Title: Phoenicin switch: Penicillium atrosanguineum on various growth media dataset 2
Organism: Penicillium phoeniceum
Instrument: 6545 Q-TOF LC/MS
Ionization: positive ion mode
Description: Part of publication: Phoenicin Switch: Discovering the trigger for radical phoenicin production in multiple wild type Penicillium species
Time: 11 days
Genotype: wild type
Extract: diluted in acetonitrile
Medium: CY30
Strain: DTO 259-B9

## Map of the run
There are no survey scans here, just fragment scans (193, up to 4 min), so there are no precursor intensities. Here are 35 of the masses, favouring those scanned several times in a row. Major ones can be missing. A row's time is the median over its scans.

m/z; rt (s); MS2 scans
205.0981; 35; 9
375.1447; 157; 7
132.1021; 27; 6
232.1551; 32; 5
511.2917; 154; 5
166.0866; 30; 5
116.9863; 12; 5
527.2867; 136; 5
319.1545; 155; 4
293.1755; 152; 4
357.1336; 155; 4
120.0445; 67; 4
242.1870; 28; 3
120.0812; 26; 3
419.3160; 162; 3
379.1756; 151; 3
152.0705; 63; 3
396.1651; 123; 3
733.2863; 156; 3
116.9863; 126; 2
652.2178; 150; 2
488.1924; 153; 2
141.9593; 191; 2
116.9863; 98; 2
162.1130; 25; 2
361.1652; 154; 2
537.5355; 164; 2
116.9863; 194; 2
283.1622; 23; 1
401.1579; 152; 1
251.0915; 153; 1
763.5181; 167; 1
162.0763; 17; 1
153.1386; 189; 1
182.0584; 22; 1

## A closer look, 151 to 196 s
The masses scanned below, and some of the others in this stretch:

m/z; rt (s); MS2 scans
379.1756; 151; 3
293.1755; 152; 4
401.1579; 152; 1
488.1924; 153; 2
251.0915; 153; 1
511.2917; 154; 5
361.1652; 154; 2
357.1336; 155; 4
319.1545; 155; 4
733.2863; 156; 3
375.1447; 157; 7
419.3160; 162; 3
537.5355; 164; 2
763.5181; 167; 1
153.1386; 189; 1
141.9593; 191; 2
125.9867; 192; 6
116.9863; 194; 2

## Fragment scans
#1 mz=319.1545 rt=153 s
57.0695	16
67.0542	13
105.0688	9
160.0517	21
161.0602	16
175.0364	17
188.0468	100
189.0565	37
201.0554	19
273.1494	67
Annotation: C18H23O5+; most likely C18H22O5 as [M+H]+. No structure assigned.
Chance of each structure for C18H22O5 [M+H]+: Pestalothiopsone C, CCCCCCCc1cc(=O)c2c(CC(=O)O)cc(O)cc2o1 (0.19); something else (0.81)
Peaks: 57.0695 C4H9+; 67.0542 C5H7+; 105.0688 C8H9+; 161.0602 C10H9O2+; 175.0364 C10H7O3+; 201.0554 C12H9O3+; 273.1494 C17H21O3+

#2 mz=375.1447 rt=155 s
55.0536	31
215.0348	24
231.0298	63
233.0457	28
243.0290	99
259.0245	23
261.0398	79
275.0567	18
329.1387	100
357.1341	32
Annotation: C20H23O7+; most likely C20H22O7 as [M+H]+. No structure assigned.
Peaks: 55.0536 C4H7+; 215.0348 C12H7O4+; 231.0298 C12H7O5+; 233.0457 C12H9O5+; 243.0290 C13H7O5+; 259.0245 C13H7O6+; 261.0398 C13H9O6+; 275.0567 C14H11O6+; 329.1387 C19H21O5+; 357.1341 C20H21O6+

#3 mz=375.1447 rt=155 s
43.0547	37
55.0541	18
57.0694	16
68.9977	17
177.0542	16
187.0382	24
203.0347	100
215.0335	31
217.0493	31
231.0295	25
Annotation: Likely metal adduct ion.

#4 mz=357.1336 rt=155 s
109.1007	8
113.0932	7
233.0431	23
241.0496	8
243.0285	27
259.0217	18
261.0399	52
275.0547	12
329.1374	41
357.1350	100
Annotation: Appears at about the same time as scan 2, and together they fit one molecule, C20H22O7, as [M+H]+ there and [M+H-H2O]+ here. So this ion is probably C20H21O6+.
Chance of each structure for C20H20O6 [M+H]+: Kimcuongin, COc1ccc2ccc(=O)oc2c1C(=O)C(OC(=O)C=C(C)C)=C(C)C (0.10); something else (0.90)
Peaks: 109.1007 C8H13+; 233.0431 C12H9O5+; 241.0496 C14H9O4+; 243.0285 C13H7O5+; 259.0217 C13H7O6+; 261.0399 C13H9O6+; 275.0547 C14H11O6+; 329.1374 C19H21O5+; 357.1350 C20H21O6+ (precursor)

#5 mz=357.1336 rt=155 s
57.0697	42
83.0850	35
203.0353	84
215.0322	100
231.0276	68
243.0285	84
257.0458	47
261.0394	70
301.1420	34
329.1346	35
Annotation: Comes out with scan 2, and together they fit one molecule, C20H22O7, as [M+H]+ there and [M+H-H2O]+ here. That would make the ion C20H21O6+.
Chance of each structure for C20H20O6 [M+H]+: Kimcuongin, COc1ccc2ccc(=O)oc2c1C(=O)C(OC(=O)C=C(C)C)=C(C)C (0.10); something else (0.90)
Peaks: 57.0697 C4H9+; 83.0850 C6H11+; 203.0353 C11H7O4+; 215.0322 C12H7O4+; 231.0276 C12H7O5+; 243.0285 C13H7O5+; 257.0458 C14H9O5+; 261.0394 C13H9O6+; 301.1420 C18H21O4+; 329.1346 C19H21O5+

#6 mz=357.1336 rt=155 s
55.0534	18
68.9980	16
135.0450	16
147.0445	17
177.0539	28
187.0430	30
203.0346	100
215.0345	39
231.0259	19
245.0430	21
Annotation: Elutes with scan 2, and together they fit one molecule, C20H22O7, as [M+H]+ there and [M+H-H2O]+ here. That would make the ion C20H21O6+.
Chance of each structure for C20H20O6 [M+H]+: Kimcuongin, COc1ccc2ccc(=O)oc2c1C(=O)C(OC(=O)C=C(C)C)=C(C)C (0.13); something else (0.87)
Peaks: 55.0534 C4H7+; 68.9980 C3HO2+; 135.0450 C8H7O2+; 147.0445 C9H7O2+; 177.0539 C10H9O3+; 203.0346 C11H7O4+; 215.0345 C12H7O4+; 231.0259 C12H7O5+; 245.0430 C13H9O5+

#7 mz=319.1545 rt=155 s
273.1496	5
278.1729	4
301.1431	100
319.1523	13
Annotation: Tentative composition C18H23O5+.
Chance of each structure for C18H22O5 [M+H]+: Zearalenone, CC1CCCC(=O)CCCC=Cc2cc(O)cc(O)c2C(=O)O1 (0.11); Laurycolactone A, CC1=CC(=O)C2(C)C1CC(=O)C1(C)C3C(=O)OC(C3C)C(O)C21 (0.07); something else (0.82)
Peaks: 273.1496 C17H21O3+; 301.1431 C18H21O4+; 319.1523 C18H23O5+ (precursor)

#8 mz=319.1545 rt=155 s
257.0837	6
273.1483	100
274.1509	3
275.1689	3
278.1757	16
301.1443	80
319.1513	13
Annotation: Tentative composition C18H23O5+.
Chance of each structure for C18H22O5 [M+H]+: Zearalenone, CC1CCCC(=O)CCCC=Cc2cc(O)cc(O)c2C(=O)O1 (0.11); Laurycolactone A, CC1=CC(=O)C2(C)C1CC(=O)C1(C)C3C(=O)OC(C3C)C(O)C21 (0.07); something else (0.82)
Peaks: 273.1483 C17H21O3+; 301.1443 C18H21O4+; 319.1513 C18H23O5+ (precursor)

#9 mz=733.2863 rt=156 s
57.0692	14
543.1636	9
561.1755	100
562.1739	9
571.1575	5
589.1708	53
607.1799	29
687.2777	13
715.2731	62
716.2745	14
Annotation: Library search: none. Tentative formulas, best first: C37H46FO14+ 0.53. If right, neutral C37H45FO14, [M+H]+. Assuming C37H46FO14+: peaks explained: 715.2731 C37H44FO13+, 687.2777 C36H44FO12+, 607.1799 C29H32FO13+, 589.1708 C29H30FO12+, 571.1575 C29H28FO11+, 561.1755 C28H30FO11+, 57.0692 C4H9+. Precursor loses H2O to 715.2731, CH2O2 to 687.2777.

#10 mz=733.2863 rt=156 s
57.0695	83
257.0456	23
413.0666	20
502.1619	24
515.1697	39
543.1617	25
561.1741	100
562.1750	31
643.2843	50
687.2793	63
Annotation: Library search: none. No confident formula. Precursor loses CH2O2 to 687.2793. Low-mass fragments fit 57.0695 C4H9+.

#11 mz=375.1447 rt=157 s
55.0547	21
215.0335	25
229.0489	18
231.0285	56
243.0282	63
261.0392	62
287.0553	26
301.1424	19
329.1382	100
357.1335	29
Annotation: C20H23O7+; most likely C20H22O7 as [M+H]+. No structure assigned.
Peaks: 55.0547 C4H7+; 215.0335 C12H7O4+; 229.0489 C13H9O4+; 231.0285 C12H7O5+; 243.0282 C13H7O5+; 261.0392 C13H9O6+; 287.0553 C15H11O6+; 301.1424 C18H21O4+; 329.1382 C19H21O5+; 357.1335 C20H21O6+

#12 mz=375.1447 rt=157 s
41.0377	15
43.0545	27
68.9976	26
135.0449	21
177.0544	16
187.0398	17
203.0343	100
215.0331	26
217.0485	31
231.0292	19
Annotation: Likely metal adduct ion.

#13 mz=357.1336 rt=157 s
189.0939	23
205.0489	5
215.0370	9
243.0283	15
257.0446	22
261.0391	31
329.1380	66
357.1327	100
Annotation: Appears at about the same time as scan 2, and the two masses fit one molecule, C20H22O7, as [M+H]+ there and [M+H-H2O]+ here. The ion is then C20H21O6+.
Chance of each structure for C20H20O6 [M+H]+: Kimcuongin, COc1ccc2ccc(=O)oc2c1C(=O)C(OC(=O)C=C(C)C)=C(C)C (0.10); something else (0.90)
Peaks: 205.0489 C11H9O4+; 243.0283 C13H7O5+; 257.0446 C14H9O5+; 261.0391 C13H9O6+; 329.1380 C19H21O5+; 357.1327 C20H21O6+ (precursor)

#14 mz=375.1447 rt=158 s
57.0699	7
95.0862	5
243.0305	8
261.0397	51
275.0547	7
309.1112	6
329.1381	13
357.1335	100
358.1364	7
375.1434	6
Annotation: Tentative composition C20H23O7+.
Peaks: 57.0699 C4H9+; 95.0862 C7H11+; 243.0305 C13H7O5+; 261.0397 C13H9O6+; 275.0547 C14H11O6+; 309.1112 C19H17O4+; 329.1381 C19H21O5+; 357.1335 C20H21O6+; 375.1434 C20H23O7+ (precursor)

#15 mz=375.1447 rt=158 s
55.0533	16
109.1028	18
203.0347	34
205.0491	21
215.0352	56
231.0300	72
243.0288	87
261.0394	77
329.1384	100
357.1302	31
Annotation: C20H23O7+; most likely C20H22O7 as [M+H]+. No structure assigned.
Peaks: 55.0533 C4H7+; 203.0347 C11H7O4+; 205.0491 C11H9O4+; 215.0352 C12H7O4+; 231.0300 C12H7O5+; 243.0288 C13H7O5+; 261.0394 C13H9O6+; 329.1384 C19H21O5+; 357.1302 C20H21O6+

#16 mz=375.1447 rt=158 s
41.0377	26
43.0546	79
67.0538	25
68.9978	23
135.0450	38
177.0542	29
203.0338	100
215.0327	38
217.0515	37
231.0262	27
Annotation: Likely metal adduct ion.

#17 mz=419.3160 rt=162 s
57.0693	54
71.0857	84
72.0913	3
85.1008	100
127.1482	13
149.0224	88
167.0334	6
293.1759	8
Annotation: Level 2: Diisononyl phthalate | C26H42O4 | [M+H]+ | CC(C)CCCCCCOC(=O)c1ccccc1C(=O)OCCCCCCC(C)C The spectrum does not separate it from Maxacalcitol (C=C1C(=CC=C2CCCC3(C)C2CCC3C(C)OCCC(C)(C)O)CC(O)CC1O). Class: Benzenoids / Benzene and substituted derivatives.
Peaks: 57.0693 C4H9+; 71.0857 C5H11+; 85.1008 C6H13+; 149.0224 C8H5O3+; 293.1759 C17H25O4+

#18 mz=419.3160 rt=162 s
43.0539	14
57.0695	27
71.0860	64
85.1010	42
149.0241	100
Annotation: Bis(3,5,5-trimethylhexyl) phthalate, C26H42O4, [M+H]+, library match (level 2). SMILES CC(CCOC(=O)c1ccccc1C(=O)OCCC(C)CC(C)(C)C)CC(C)(C)C The isomer Maxacalcitol (C=C1C(=CC=C2CCCC3(C)C2CCC3C(C)OCCC(C)(C)O)CC(O)CC1O) fits about as well.
Peaks: 43.0539 C3H7+; 57.0695 C4H9+; 71.0860 C5H11+; 85.1010 C6H13+; 149.0241 C8H5O3+

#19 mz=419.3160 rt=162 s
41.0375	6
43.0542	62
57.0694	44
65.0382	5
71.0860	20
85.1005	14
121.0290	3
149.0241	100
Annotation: Likely Diisononyl phthalate, CC(C)CCCCCCOC(=O)c1ccccc1C(=O)OCCCCCCC(C)C or a close isomer (C26H42O4, [M+H]+). Likely class: Benzene and substituted derivatives.
Peaks: 41.0375 C3H5+; 43.0542 C3H7+; 57.0694 C4H9+; 65.0382 C5H5+; 71.0860 C5H11+; 85.1005 C6H13+; 149.0241 C8H5O3+

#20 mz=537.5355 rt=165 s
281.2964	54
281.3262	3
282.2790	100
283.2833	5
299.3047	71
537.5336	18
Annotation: [M+H]+ of C34H68N2O2; a weak lead is N-[2-(hexadecanoylamino)ethyl]hexadecanamide, CCCCCCCCCCCCCCCC(=O)NCCNC(=O)CCCCCCCCCCCCCCC or something close to it. Likely class: Fatty Acyls.
Peaks: 281.2964 C18H37N2+; 282.2790 C18H36NO+; 299.3047 C18H39N2O+; 537.5336 C34H69N2O2+ (precursor)

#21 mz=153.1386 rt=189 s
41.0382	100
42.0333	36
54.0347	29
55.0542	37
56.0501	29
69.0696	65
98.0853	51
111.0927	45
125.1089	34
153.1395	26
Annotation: Formula C9H16N2, ion [M+H]+. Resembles 1,8-Diazabicyclo[5.4.0]undec-7-ene (C1CCC2=NCCCN2CC1) but not peak for peak; possibly an isomer.
Peaks: 41.0382 C3H5+; 42.0333 C2H4N+; 54.0347 C3H4N+; 55.0542 C4H7+; 56.0501 C3H6N+; 69.0696 C5H9+; 111.0927 C6H11N2+; 153.1395 C9H17N2+ (precursor)

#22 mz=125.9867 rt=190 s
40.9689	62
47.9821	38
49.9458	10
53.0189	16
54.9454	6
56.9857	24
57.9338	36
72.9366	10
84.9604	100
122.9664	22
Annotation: Likely inorganic or metal-containing ion. A better scan would help confirm this.

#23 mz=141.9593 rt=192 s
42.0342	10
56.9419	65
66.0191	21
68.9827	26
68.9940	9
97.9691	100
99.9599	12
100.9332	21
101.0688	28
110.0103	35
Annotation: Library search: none. No confident formula. Precursor loses CO2 to 97.9691.

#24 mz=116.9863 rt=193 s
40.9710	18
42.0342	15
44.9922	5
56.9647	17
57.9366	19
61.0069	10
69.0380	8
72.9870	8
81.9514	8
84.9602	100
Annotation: Likely inorganic or metal-containing ion.

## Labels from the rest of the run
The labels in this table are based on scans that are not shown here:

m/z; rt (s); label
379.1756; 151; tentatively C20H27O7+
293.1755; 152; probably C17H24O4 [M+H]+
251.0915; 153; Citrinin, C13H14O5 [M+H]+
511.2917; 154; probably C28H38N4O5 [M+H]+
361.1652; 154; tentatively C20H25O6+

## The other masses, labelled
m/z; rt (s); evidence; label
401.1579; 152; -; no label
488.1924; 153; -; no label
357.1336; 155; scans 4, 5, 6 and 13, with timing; probably [M+H-H2O]+ of the molecule that gives 375.1447 (C20H22O7)
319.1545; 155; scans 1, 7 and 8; probably C18H22O5 [M+H]+
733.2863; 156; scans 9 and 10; no label
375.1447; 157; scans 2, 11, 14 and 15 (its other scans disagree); probably C20H22O7 [M+H]+
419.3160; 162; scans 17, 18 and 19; putatively Diisononyl phthalate or an isomer, C26H42O4 [M+H]+, usually a lab contaminant
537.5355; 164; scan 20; tentatively N-[2-(hexadecanoylamino)ethyl]hexadecanamide or an isomer, C34H68N2O2 [M+H]+, usually a lab contaminant
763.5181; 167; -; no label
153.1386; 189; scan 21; tentatively 1,8-Diazabicyclo[5.4.0]undec-7-ene or an isomer, C9H16N2 [M+H]+, usually a lab contaminant
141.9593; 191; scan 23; no label
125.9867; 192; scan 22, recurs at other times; probably an inorganic or metal-containing ion (perhaps background, or a peak's tail)
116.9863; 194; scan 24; probably an inorganic or metal-containing ion

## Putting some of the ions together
- At 157 s, 2 masses probably come from one molecule, C20H22O7: 375.1447 [M+H]+ and 357.1336 [M+H-H2O]+.